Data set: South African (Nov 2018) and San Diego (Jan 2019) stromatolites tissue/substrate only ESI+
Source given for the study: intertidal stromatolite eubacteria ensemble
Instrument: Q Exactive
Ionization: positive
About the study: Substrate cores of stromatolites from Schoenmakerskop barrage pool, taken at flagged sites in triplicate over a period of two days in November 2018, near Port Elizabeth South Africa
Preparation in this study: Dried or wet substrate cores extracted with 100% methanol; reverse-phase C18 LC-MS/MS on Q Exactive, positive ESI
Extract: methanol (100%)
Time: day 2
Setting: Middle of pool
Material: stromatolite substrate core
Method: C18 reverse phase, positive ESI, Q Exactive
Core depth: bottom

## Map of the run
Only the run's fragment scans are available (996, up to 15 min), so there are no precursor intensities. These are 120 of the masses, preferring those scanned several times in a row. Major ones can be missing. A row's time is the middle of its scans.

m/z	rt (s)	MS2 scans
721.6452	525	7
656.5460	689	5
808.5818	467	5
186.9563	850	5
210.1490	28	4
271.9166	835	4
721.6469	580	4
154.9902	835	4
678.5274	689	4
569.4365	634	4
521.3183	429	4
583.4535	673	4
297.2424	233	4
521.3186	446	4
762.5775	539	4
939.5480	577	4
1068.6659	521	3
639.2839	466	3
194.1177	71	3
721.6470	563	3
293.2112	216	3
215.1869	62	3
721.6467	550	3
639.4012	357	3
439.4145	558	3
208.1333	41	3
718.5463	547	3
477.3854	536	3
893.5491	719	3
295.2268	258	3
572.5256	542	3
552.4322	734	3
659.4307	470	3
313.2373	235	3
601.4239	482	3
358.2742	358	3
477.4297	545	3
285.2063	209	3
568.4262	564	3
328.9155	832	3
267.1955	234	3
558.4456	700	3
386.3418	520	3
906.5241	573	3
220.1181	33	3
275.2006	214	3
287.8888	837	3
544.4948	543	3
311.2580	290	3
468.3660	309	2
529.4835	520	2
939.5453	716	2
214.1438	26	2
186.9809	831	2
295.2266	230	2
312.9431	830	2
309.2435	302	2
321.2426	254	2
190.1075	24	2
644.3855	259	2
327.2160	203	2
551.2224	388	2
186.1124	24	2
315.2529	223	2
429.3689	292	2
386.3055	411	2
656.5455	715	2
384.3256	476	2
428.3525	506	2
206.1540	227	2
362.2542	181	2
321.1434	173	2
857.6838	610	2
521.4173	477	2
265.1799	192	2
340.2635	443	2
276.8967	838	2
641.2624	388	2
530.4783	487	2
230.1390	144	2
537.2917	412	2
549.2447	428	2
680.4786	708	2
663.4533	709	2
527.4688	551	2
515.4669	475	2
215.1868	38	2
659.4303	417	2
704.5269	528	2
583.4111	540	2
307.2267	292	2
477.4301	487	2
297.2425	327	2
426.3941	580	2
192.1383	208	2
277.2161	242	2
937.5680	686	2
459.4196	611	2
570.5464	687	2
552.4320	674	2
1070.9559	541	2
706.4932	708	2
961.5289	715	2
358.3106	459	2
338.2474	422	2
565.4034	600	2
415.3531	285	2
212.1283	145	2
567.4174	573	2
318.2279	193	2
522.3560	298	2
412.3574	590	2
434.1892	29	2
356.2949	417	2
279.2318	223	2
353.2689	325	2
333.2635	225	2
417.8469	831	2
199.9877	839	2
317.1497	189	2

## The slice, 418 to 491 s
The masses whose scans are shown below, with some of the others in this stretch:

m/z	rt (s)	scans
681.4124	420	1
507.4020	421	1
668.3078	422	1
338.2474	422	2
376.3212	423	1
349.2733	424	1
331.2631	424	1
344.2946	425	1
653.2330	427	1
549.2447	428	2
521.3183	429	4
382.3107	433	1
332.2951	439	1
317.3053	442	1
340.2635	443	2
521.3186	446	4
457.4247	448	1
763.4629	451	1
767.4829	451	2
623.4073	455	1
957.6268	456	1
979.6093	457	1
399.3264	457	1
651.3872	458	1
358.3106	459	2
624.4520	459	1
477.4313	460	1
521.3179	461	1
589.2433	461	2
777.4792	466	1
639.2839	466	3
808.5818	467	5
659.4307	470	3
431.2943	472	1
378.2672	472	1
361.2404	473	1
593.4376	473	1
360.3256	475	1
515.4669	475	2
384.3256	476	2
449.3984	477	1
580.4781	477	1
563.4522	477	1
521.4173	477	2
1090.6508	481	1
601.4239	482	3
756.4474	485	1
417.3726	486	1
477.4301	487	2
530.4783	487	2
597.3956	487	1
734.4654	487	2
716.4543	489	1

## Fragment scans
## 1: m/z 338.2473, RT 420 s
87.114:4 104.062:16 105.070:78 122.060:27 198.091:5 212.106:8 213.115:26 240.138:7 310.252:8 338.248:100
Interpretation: The ion is C23H32NO+. (p = 0.99).
Annotated peaks: m/z 104.062 C8H8+•; m/z 105.070 C8H9+; m/z 122.060 C7H8NO+; m/z 198.091 C13H12NO+; m/z 212.106 C14H14NO+; m/z 213.115 C14H15NO+•; m/z 240.138 C16H18NO+ (loss of C7H14); m/z 338.248 precursor

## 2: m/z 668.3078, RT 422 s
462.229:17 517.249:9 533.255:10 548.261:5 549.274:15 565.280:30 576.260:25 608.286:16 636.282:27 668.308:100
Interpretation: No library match. Formula: undetermined. Neutral losses: CH4O to 636.282, C2H4O2 to 608.286.

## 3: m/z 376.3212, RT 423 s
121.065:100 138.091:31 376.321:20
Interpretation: Likely N-[2-(4-hydroxyphenyl)ethyl]hexadecanamide, CCCCCCCCCCCCCCCC(=O)NCCc1ccc(O)cc1 or a close isomer (C24H41NO2, [M+H]+). (p = 0.85).
Annotated peaks: m/z 121.065 C8H9O+; m/z 138.091 C8H12NO+; m/z 376.321 precursor
Ranked candidates for C24H41NO2 [M+H]+: N-[2-(4-hydroxyphenyl)ethyl]hexadecanamide, CCCCCCCCCCCCCCCC(=O)NCCc1ccc(O)cc1 0.49; none of these 0.51

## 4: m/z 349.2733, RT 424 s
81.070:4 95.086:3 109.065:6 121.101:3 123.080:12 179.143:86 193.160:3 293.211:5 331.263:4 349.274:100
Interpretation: The ion is C22H37O3+. (p = 1.00).
Annotated peaks: m/z 81.070 C6H9+; m/z 109.065 C7H9O+; m/z 123.080 C8H11O+; m/z 179.143 C12H19O+; m/z 293.211 C18H29O3+ (loss of C4H8); m/z 331.263 C22H35O2+ (loss of H2O); m/z 349.274 precursor

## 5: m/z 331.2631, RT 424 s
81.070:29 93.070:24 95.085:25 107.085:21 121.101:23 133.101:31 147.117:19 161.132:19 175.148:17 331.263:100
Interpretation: Tentatively the lipid FA 22:4;O (C22H36O3, [M+H-H2O]+). (p = 0.82).
Annotated peaks: m/z 81.070 C6H9+; m/z 93.070 C7H9+; m/z 95.085 C7H11+; m/z 107.085 C8H11+; m/z 121.101 C9H13+; m/z 133.101 C10H13+; m/z 147.117 C11H15+; m/z 161.132 C12H17+; m/z 175.148 C13H19+; m/z 331.263 precursor

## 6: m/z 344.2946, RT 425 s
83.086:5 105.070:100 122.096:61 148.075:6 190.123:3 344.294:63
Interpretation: Likely formula C23H37NO ([M+H]+, ion C23H38NO+). (p = 0.73).
Annotated peaks: m/z 83.086 C6H11+; m/z 105.070 C8H9+; m/z 122.096 C8H12N+; m/z 148.075 C9H10NO+; m/z 344.294 precursor

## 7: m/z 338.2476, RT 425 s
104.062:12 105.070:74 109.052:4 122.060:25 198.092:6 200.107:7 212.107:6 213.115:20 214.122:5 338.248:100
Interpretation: The ion is C23H32NO+. (p = 0.99).
Annotated peaks: m/z 104.062 C8H8+•; m/z 105.070 C8H9+; m/z 122.060 C7H8NO+; m/z 198.092 C13H12NO+; m/z 200.107 C13H14NO+; m/z 212.107 C14H14NO+; m/z 213.115 C14H15NO+•; m/z 214.122 C14H16NO+; m/z 338.248 precursor

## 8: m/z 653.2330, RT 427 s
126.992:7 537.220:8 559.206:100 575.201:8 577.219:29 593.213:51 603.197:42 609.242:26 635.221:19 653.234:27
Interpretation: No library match. Formula: undetermined. Neutral losses: H2O to 635.221, CO2 to 609.242, C2H4O2 to 593.213.

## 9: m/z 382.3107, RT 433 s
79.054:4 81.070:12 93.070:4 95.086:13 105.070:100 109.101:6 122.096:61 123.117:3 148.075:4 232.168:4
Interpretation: Likely formula C26H39NO ([M+H]+, ion C26H40NO+). (p = 0.96). Class: Fatty Acyls.
Annotated peaks: m/z 79.054 C6H7+; m/z 81.070 C6H9+; m/z 93.070 C7H9+; m/z 95.086 C7H11+; m/z 105.070 C8H9+; m/z 109.101 C8H13+; m/z 122.096 C8H12N+

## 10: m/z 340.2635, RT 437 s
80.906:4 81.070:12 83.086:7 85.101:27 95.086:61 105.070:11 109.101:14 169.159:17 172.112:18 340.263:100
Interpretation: Best ion formula, uncertain: C23H34NO+. (p = 0.85).
Annotated peaks: m/z 81.070 C6H9+; m/z 83.086 C6H11+; m/z 85.101 C6H13+; m/z 95.086 C7H11+; m/z 105.070 C8H9+; m/z 109.101 C8H13+; m/z 169.159 C11H21O+; m/z 172.112 C12H14N+; m/z 340.263 precursor
Ranked candidates for C23H33NO [M+H]+: CC12CCC(O)CC1CCC1C2CCC23CCC=C(C#N)C2CCC13 0.09; CC1CCC2C3CCC4C(C)(C)C(=O)C(C#N)=CC4(C)C3CCC12C 0.04; none of these 0.87

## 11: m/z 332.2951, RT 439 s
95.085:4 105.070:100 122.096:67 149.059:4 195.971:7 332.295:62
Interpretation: Likely formula C22H37NO ([M+H]+, ion C22H38NO+). (p = 0.99).
Annotated peaks: m/z 95.085 C7H11+; m/z 105.070 C8H9+; m/z 122.096 C8H12N+; m/z 332.295 precursor

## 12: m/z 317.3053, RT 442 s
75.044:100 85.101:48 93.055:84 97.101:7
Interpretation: Lipid MG O-16:0 (C19H40O3, [M+H]+); chains and positions are not fixed. (p = 0.95).
Annotated peaks: m/z 75.044 C3H7O2+; m/z 85.101 C6H13+; m/z 93.055 C3H9O3+; m/z 97.101 C7H13+

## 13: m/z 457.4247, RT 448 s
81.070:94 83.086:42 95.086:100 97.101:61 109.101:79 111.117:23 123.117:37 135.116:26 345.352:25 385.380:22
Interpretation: Likely formula C28H56O4 ([M+H]+, ion C28H57O4+). (p = 0.91).
Annotated peaks: m/z 81.070 C6H9+; m/z 83.086 C6H11+; m/z 95.086 C7H11+; m/z 97.101 C7H13+; m/z 109.101 C8H13+; m/z 111.117 C8H15+; m/z 123.117 C9H15+; m/z 135.116 C10H15+; m/z 345.352 C25H45+
Ranked candidates for C28H56O4 [M+H]+: 2-[1,2,2-tris(2-hydroxyethyl)cycloicosyl]ethanol, OCCC1(CCO)CCCCCCCCCCCCCCCCCCC1(CCO)CCO 0.17; [1,2,2-tris(hydroxymethyl)cyclotetracosyl]methanol, OCC1(CO)CCCCCCCCCCCCCCCCCCCCCCC1(CO)CO 0.04; none of these 0.79

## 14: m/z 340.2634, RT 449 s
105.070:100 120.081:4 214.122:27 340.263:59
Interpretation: Likely formula C23H33NO ([M+H]+, ion C23H34NO+). (p = 0.93).
Annotated peaks: m/z 105.070 C8H9+; m/z 120.081 C8H10N+; m/z 214.122 C14H16NO+; m/z 340.263 precursor

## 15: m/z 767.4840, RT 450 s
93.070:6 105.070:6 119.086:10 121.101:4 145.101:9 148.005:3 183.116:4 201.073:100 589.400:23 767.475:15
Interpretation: Likely formula C47H68O7 ([M+Na]+, ion C47H68NaO7+). (p = 0.90).
Annotated peaks: m/z 93.070 C7H9+; m/z 105.070 C8H9+; m/z 119.086 C9H11+; m/z 121.101 C9H13+; m/z 145.101 C11H13+; m/z 201.073 C7H14NaO5+; m/z 589.400 C40H54NaO2+

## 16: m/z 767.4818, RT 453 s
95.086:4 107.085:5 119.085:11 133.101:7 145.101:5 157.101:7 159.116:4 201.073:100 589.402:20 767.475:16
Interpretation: Likely formula C47H68O7 ([M+Na]+, ion C47H68NaO7+). (p = 0.91).
Annotated peaks: m/z 95.086 C7H11+; m/z 107.085 C8H11+; m/z 119.085 C9H11+; m/z 133.101 C10H13+; m/z 145.101 C11H13+; m/z 157.101 C12H13+; m/z 159.116 C12H15+; m/z 201.073 C7H14NaO5+; m/z 589.402 C40H54NaO2+

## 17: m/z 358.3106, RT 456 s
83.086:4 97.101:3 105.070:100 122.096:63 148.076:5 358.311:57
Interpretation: The ion is C24H40NO+. (p = 1.00).
Annotated peaks: m/z 105.070 C8H9+; m/z 122.096 C8H12N+; m/z 148.076 C9H10NO+; m/z 358.311 precursor

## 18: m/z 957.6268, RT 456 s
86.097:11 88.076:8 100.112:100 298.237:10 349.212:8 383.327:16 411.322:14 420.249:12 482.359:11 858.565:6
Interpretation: Likely formula C51H84N6O11 ([M+H]+, ion C51H85N6O11+). (p = 0.86). Class: Peptidomimetics.
Annotated peaks: m/z 86.097 C5H12N+; m/z 88.076 C4H10NO+; m/z 100.112 C6H14N+; m/z 298.237 C17H32NO3+; m/z 349.212 C19H29N2O4+; m/z 383.327 C22H43N2O3+; m/z 420.249 C22H34N3O5+; m/z 482.359 C26H48N3O5+

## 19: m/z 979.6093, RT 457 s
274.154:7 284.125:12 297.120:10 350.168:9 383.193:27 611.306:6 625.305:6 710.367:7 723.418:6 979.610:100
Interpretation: Elutes with scan 18, and together they fit one molecule, C51H84N6O11, as [M+H]+ there and [M+Na]+ here. That would make the ion C51H84N6NaO11+.
Annotated peaks: m/z 284.125 C15H19NNaO3+; m/z 625.305 C27H46N4NaO11+; m/z 979.610 precursor

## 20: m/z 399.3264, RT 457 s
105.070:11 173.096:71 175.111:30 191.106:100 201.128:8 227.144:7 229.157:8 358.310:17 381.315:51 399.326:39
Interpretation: Likely formula C27H42O2 ([M+H]+, ion C27H43O2+). (p = 0.90). Class: Steroids and steroid derivatives.
Annotated peaks: m/z 105.070 C8H9+; m/z 173.096 C12H13O+; m/z 175.111 C12H15O+; m/z 191.106 C12H15O2+; m/z 201.128 C14H17O+; m/z 227.144 C16H19O+; m/z 381.315 C27H41O+ (loss of H2O); m/z 399.326 precursor
Ranked candidates for C27H42O2 [M+H]+: CC(C)CCCC(C)C1CCC2C3=C(CCC21C)C1(C)CCC(O)CC1=CC3=O 0.44; CC1=C(C=CC2=CCCC3(C)C2CCC3C(C)CCCC(C)C)CC(O)CC1=O 0.06; none of these 0.50

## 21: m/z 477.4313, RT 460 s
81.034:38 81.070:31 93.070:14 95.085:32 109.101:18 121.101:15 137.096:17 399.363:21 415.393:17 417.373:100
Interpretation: Likely formula C31H56O3 ([M+H]+, ion C31H57O3+). (p = 0.77).
Annotated peaks: m/z 81.034 C5H5O+; m/z 81.070 C6H9+; m/z 93.070 C7H9+; m/z 95.085 C7H11+; m/z 109.101 C8H13+; m/z 121.101 C9H13+; m/z 137.096 C9H13O+; m/z 399.363 C28H47O+; m/z 415.393 C29H51O+ (loss of C2H6O2); m/z 417.373 C28H49O2+ (loss of C3H8O)

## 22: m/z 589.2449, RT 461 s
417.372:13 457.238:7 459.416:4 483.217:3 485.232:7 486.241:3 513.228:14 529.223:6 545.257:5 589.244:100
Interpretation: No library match. Formula: undetermined. Neutral losses: C2H4O2 to 529.223.

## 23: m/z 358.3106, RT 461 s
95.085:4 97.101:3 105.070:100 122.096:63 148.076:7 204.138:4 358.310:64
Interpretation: Likely formula C24H39NO ([M+H]+, ion C24H40NO+). (p = 0.96).
Annotated peaks: m/z 105.070 C8H9+; m/z 122.096 C8H12N+; m/z 148.076 C9H10NO+; m/z 358.310 precursor

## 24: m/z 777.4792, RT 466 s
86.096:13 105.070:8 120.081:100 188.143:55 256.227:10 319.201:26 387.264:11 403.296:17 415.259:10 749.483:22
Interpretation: Likely formula C44H64N4O8 ([M+H]+, ion C44H65N4O8+). (p = 0.81).
Annotated peaks: m/z 86.096 C5H12N+; m/z 105.070 C8H9+; m/z 120.081 C8H10N+; m/z 188.143 C13H18N+; m/z 256.227 C15H30NO2+; m/z 319.201 C18H27N2O3+; m/z 387.264 C23H35N2O3+; m/z 403.296 C24H39N2O3+; m/z 415.259 C24H35N2O4+; m/z 749.483 C43H65N4O7+ (loss of CO)

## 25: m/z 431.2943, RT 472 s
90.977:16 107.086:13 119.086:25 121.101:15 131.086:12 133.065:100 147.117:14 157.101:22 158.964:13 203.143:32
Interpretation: Likely formula C30H38O2 ([M+H]+, ion C30H39O2+). (p = 0.79).
Annotated peaks: m/z 107.086 C8H11+; m/z 119.086 C9H11+; m/z 121.101 C9H13+; m/z 131.086 C10H11+; m/z 133.065 C9H9O+; m/z 147.117 C11H15+; m/z 157.101 C12H13+; m/z 203.143 C14H19O+
Ranked candidates for C30H38O2 [M+H]+: CC(C=O)=CC=CC(C)=CC=CC=C(C)C=CC=C(C)C=CC1=C(C)C(=O)CCC1(C)C (in silico) 0.14; none of these 0.86

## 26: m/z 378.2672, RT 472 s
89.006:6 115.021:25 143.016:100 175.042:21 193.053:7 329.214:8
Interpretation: The ion is C19H40NO4S+. (p = 0.97).
Annotated peaks: m/z 89.006 C3H5OS+; m/z 115.021 C5H7OS+; m/z 143.016 C6H7O2S+; m/z 175.042 C7H11O3S+; m/z 193.053 C7H13O4S+; m/z 329.214 C18H33O3S+

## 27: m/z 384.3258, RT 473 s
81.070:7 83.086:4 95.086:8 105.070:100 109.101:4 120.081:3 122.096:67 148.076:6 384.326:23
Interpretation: Likely formula C26H41NO ([M+H]+, ion C26H42NO+). (p = 0.75).
Annotated peaks: m/z 81.070 C6H9+; m/z 83.086 C6H11+; m/z 95.086 C7H11+; m/z 105.070 C8H9+; m/z 109.101 C8H13+; m/z 122.096 C8H12N+; m/z 148.076 C9H10NO+; m/z 384.326 precursor

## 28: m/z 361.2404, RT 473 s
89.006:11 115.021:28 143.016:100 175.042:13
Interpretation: Tentatively methyl 3-(3-dodecoxy-3-oxopropyl)sulfanylpropanoate, CCCCCCCCCCCCOC(=O)CCSCCC(=O)OC or a related isomer (C19H36O4S, [M+H]+). (p = 0.51).
Annotated peaks: m/z 89.006 C3H5OS+; m/z 115.021 C5H7OS+; m/z 143.016 C6H7O2S+; m/z 175.042 C7H11O3S+

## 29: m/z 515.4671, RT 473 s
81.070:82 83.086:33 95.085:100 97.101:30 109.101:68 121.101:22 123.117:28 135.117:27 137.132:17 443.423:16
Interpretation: Likely formula C31H62O5 ([M+H]+, ion C31H63O5+). (p = 0.97).
Annotated peaks: m/z 81.070 C6H9+; m/z 83.086 C6H11+; m/z 95.085 C7H11+; m/z 97.101 C7H13+; m/z 109.101 C8H13+; m/z 121.101 C9H13+; m/z 123.117 C9H15+; m/z 135.117 C10H15+; m/z 137.132 C10H17+; m/z 443.423 C31H55O+
Ranked candidates for C31H62O5 [M+H]+: 2-[2,2,3,3-tetrakis(2-hydroxyethyl)cyclohenicosyl]ethanol, OCCC1CCCCCCCCCCCCCCCCCCC(CCO)(CCO)C1(CCO)CCO 0.07; [2,2,3,3-tetrakis(hydroxymethyl)cyclohexacosyl]methanol, OCC1CCCCCCCCCCCCCCCCCCCCCCCC(CO)(CO)C1(CO)CO 0.06; none of these 0.87

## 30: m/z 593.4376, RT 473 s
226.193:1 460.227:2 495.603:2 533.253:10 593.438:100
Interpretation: Best ion formula, uncertain: C33H62NaO7+. This ion alone may not settle the call.

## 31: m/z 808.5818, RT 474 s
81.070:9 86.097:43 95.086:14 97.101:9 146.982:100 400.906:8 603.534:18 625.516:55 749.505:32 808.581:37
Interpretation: Likely formula C44H84NO8P ([M+Na]+, ion C44H84NNaO8P+). (p = 0.71).
Annotated peaks: m/z 81.070 C6H9+; m/z 86.097 C5H12N+; m/z 95.086 C7H11+; m/z 97.101 C7H13+; m/z 146.982 C2H5NaO4P+; m/z 603.534 C39H71O4+; m/z 808.581 precursor

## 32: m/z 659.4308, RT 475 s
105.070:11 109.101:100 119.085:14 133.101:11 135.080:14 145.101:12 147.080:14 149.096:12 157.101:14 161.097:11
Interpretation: Level 3: C42H58O6 | [M+H]+ | Fucoxanthin or isomer | CC(=O)OC1CC(C)(C)C(=C=CC(C)=CC=CC(C)=CC=CC=C(C)C=CC=C(C)C(=O)CC23OC2(C)CC(O)CC3(C)C)C(C)(O)C1.
Annotated peaks: m/z 105.070 C8H9+; m/z 109.101 C8H13+; m/z 119.085 C9H11+; m/z 133.101 C10H13+; m/z 135.080 C9H11O+; m/z 145.101 C11H13+; m/z 147.080 C10H11O+; m/z 149.096 C10H13O+; m/z 157.101 C12H13+; m/z 161.097 C11H13O+

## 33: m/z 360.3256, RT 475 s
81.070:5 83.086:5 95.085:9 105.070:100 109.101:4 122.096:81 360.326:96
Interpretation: Likely formula C24H41NO ([M+H]+, ion C24H42NO+). (p = 0.99).
Annotated peaks: m/z 81.070 C6H9+; m/z 83.086 C6H11+; m/z 95.085 C7H11+; m/z 105.070 C8H9+; m/z 109.101 C8H13+; m/z 122.096 C8H12N+; m/z 360.326 precursor

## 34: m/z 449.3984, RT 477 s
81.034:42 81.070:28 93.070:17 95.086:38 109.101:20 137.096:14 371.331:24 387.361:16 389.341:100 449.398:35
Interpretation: Best ion formula, uncertain: C29H53O3+. (p = 0.89).
Annotated peaks: m/z 81.034 C5H5O+; m/z 81.070 C6H9+; m/z 93.070 C7H9+; m/z 95.086 C7H11+; m/z 109.101 C8H13+; m/z 137.096 C9H13O+; m/z 371.331 C26H43O+; m/z 387.361 C27H47O+ (loss of C2H6O2); m/z 389.341 C26H45O2+ (loss of C3H8O); m/z 449.398 precursor

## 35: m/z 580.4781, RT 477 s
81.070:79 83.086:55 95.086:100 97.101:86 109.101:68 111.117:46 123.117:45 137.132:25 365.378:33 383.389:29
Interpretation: Likely formula C31H62O8 ([M+NH4]+, ion C31H66NO8+). (p = 0.95).
Annotated peaks: m/z 81.070 C6H9+; m/z 83.086 C6H11+; m/z 95.086 C7H11+; m/z 97.101 C7H13+; m/z 109.101 C8H13+; m/z 111.117 C8H15+; m/z 123.117 C9H15+; m/z 137.132 C10H17+; m/z 383.389 C25H51O2+
Ranked candidates for C31H62O8 [M+NH4]+: CC(O)CCCCCCCCCCCCCCCCCCCCC(O)CCOC1OC(CO)C(O)C(O)C1O (in silico) 0.12; none of these 0.88

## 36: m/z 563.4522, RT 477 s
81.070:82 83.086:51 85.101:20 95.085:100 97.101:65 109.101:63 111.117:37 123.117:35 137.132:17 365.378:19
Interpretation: Comes out with scan 35, and the two masses fit one molecule, C31H62O8, as [M+NH4]+ there and [M+H]+ here. That would make the ion C31H63O8+.
Annotated peaks: m/z 81.070 C6H9+; m/z 83.086 C6H11+; m/z 85.101 C6H13+; m/z 95.085 C7H11+; m/z 97.101 C7H13+; m/z 109.101 C8H13+; m/z 111.117 C8H15+; m/z 123.117 C9H15+; m/z 137.132 C10H17+; m/z 365.378 C25H49O+
Ranked candidates for C31H62O8 [M+H]+: CC(O)CCCCCCCCCCCCCCCCCCCCC(O)CCOC1OC(CO)C(O)C(O)C1O (in silico) 0.12; none of these 0.88

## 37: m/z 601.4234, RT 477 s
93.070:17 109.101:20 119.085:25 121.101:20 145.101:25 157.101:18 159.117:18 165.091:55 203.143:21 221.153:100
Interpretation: The ion is C40H57O4+. (p = 1.00). Class: Prenol lipids.
Annotated peaks: m/z 93.070 C7H9+; m/z 109.101 C8H13+; m/z 119.085 C9H11+; m/z 121.101 C9H13+; m/z 145.101 C11H13+; m/z 157.101 C12H13+; m/z 159.117 C12H15+; m/z 165.091 C10H13O2+; m/z 203.143 C14H19O+; m/z 221.153 C14H21O2+

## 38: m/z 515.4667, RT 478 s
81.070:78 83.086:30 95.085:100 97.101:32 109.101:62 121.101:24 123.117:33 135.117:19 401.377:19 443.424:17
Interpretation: Likely formula C31H62O5 ([M+H]+, ion C31H63O5+). (p = 0.97).
Annotated peaks: m/z 81.070 C6H9+; m/z 83.086 C6H11+; m/z 95.085 C7H11+; m/z 97.101 C7H13+; m/z 109.101 C8H13+; m/z 121.101 C9H13+; m/z 123.117 C9H15+; m/z 135.117 C10H15+; m/z 401.377 C28H49O+; m/z 443.424 C31H55O+
Ranked candidates for C31H62O5 [M+H]+: 2-[2,2,3,3-tetrakis(2-hydroxyethyl)cyclohenicosyl]ethanol, OCCC1CCCCCCCCCCCCCCCCCCC(CCO)(CCO)C1(CCO)CCO 0.07; [2,2,3,3-tetrakis(hydroxymethyl)cyclohexacosyl]methanol, OCC1CCCCCCCCCCCCCCCCCCCCCCCC(CO)(CO)C1(CO)CO 0.06; none of these 0.87

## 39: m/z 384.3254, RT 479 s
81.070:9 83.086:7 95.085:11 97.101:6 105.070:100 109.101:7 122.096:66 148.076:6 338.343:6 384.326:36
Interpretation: Likely formula C26H41NO ([M+H]+, ion C26H42NO+). (p = 0.74).
Annotated peaks: m/z 81.070 C6H9+; m/z 83.086 C6H11+; m/z 95.085 C7H11+; m/z 97.101 C7H13+; m/z 105.070 C8H9+; m/z 109.101 C8H13+; m/z 122.096 C8H12N+; m/z 148.076 C9H10NO+; m/z 384.326 precursor

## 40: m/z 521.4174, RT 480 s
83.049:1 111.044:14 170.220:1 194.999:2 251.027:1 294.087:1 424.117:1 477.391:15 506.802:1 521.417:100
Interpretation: Best ion formula, uncertain: C30H58NaO5+. This ion alone may not settle the call. (p = 0.63).
Annotated peaks: m/z 83.049 C5H7O+; m/z 111.044 C6H7O2+; m/z 477.391 C28H54NaO4+ (loss of C2H4O); m/z 521.417 precursor

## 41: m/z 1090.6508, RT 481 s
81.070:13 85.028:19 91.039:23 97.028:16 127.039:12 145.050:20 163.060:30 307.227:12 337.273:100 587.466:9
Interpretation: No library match. Formula: undetermined. By mass alone: 163.060 C6H11O5+, 145.050 C6H9O4+, 127.039 C6H7O3+, 97.028 C5H5O2+, 91.039 C3H7O3+, 85.028 C4H5O2+, 81.070 C6H9+.

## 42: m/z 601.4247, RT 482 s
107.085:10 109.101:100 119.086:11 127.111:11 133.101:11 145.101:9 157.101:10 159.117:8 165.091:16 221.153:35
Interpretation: The ion is C40H57O4+. (p = 1.00).
Annotated peaks: m/z 107.085 C8H11+; m/z 109.101 C8H13+; m/z 119.086 C9H11+; m/z 127.111 C8H15O+; m/z 133.101 C10H13+; m/z 145.101 C11H13+; m/z 157.101 C12H13+; m/z 159.117 C12H15+; m/z 165.091 C10H13O2+; m/z 221.153 C14H21O2+

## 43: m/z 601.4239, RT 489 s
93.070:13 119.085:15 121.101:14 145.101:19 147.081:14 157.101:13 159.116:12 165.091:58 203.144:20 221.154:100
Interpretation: The ion is C40H57O4+. (p = 1.00). Class: Prenol lipids.
Annotated peaks: m/z 93.070 C7H9+; m/z 119.085 C9H11+; m/z 121.101 C9H13+; m/z 145.101 C11H13+; m/z 147.081 C10H11O+; m/z 157.101 C12H13+; m/z 159.116 C12H15+; m/z 165.091 C10H13O2+; m/z 203.144 C14H19O+; m/z 221.154 C14H21O2+

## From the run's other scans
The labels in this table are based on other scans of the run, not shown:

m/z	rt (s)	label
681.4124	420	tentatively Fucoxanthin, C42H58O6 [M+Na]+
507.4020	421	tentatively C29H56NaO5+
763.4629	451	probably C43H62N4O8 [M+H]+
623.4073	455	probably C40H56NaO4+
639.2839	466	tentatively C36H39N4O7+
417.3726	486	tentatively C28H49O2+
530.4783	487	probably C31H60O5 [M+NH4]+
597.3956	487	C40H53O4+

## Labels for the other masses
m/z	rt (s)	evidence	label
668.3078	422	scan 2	unlabelled
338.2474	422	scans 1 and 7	C23H32NO+
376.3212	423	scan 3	likely N-[2-(4-hydroxyphenyl)ethyl]hexadecanamide or an isomer, C24H41NO2 [M+H]+
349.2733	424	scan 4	C22H37O3+
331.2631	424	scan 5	tentatively FA 22:4;O, C22H36O3 [M+H-H2O]+
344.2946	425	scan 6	probably C23H37NO [M+H]+
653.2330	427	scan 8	unlabelled
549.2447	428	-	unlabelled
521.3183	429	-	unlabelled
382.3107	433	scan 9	probably C26H39NO [M+H]+
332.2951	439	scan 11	probably C22H37NO [M+H]+
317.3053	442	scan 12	MG O-16:0, C19H40O3 [M+H]+
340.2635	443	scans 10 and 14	probably C23H33NO [M+H]+
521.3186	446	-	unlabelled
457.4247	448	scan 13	probably C28H56O4 [M+H]+
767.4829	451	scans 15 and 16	probably C47H68O7 [M+Na]+
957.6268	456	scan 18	probably C51H84N6O11 [M+H]+
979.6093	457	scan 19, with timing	probably [M+Na]+ of the molecule that gives 957.6268 (C51H84N6O11)
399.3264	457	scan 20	probably C27H42O2 [M+H]+
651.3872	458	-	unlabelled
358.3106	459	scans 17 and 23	probably C24H39NO [M+H]+
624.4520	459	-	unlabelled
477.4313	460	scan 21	probably C31H56O3 [M+H]+
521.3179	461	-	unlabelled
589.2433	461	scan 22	unlabelled
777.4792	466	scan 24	probably C44H64N4O8 [M+H]+
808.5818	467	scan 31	probably C44H84NO8P [M+Na]+
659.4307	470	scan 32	tentatively Fucoxanthin or an isomer, C42H58O6 [M+H]+
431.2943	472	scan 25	probably C30H38O2 [M+H]+
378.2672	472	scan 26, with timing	probably [M+NH4]+ of the molecule that gives 361.2404 (C19H36O4S), usually a lab contaminant
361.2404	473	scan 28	tentatively methyl 3-(3-dodecoxy-3-oxopropyl)sulfanylpropanoate or an isomer, C19H36O4S [M+H]+, usually a lab contaminant
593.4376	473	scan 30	tentatively C33H62NaO7+
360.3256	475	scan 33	probably C24H41NO [M+H]+
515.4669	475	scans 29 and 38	probably C31H62O5 [M+H]+
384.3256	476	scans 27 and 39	probably C26H41NO [M+H]+
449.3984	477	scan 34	tentatively C29H53O3+
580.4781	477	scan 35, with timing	probably [M+NH4]+ of the molecule that gives 563.4522 (C31H62O8)
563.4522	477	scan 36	probably C31H62O8 [M+H]+
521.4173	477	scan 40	tentatively C30H58NaO5+
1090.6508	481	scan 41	unlabelled
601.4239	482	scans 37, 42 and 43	C40H57O4+
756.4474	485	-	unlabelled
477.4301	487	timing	probably [M+H-2H2O]+ of the molecule that gives 530.4783 (C31H60O5)
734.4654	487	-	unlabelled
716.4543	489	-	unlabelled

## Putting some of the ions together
- At 456 s, 2 masses probably come from one molecule, C51H84N6O11: 957.6268 [M+H]+ and 979.6093 [M+Na]+.
- At 473 s, 2 masses probably come from one molecule, tentatively methyl 3-(3-dodecoxy-3-oxopropyl)sulfanylpropanoate or an isomer (C19H36O4S), usually a lab contaminant: 361.2404 [M+H]+ and 378.2672 [M+NH4]+.
- At 477 s, 2 masses probably come from one molecule, C31H62O8: 563.4522 [M+H]+ and 580.4781 [M+NH4]+.
- At 487 s, 2 masses probably come from one molecule, C31H60O5: 530.4783 [M+NH4]+ and 477.4301 [M+H-2H2O]+.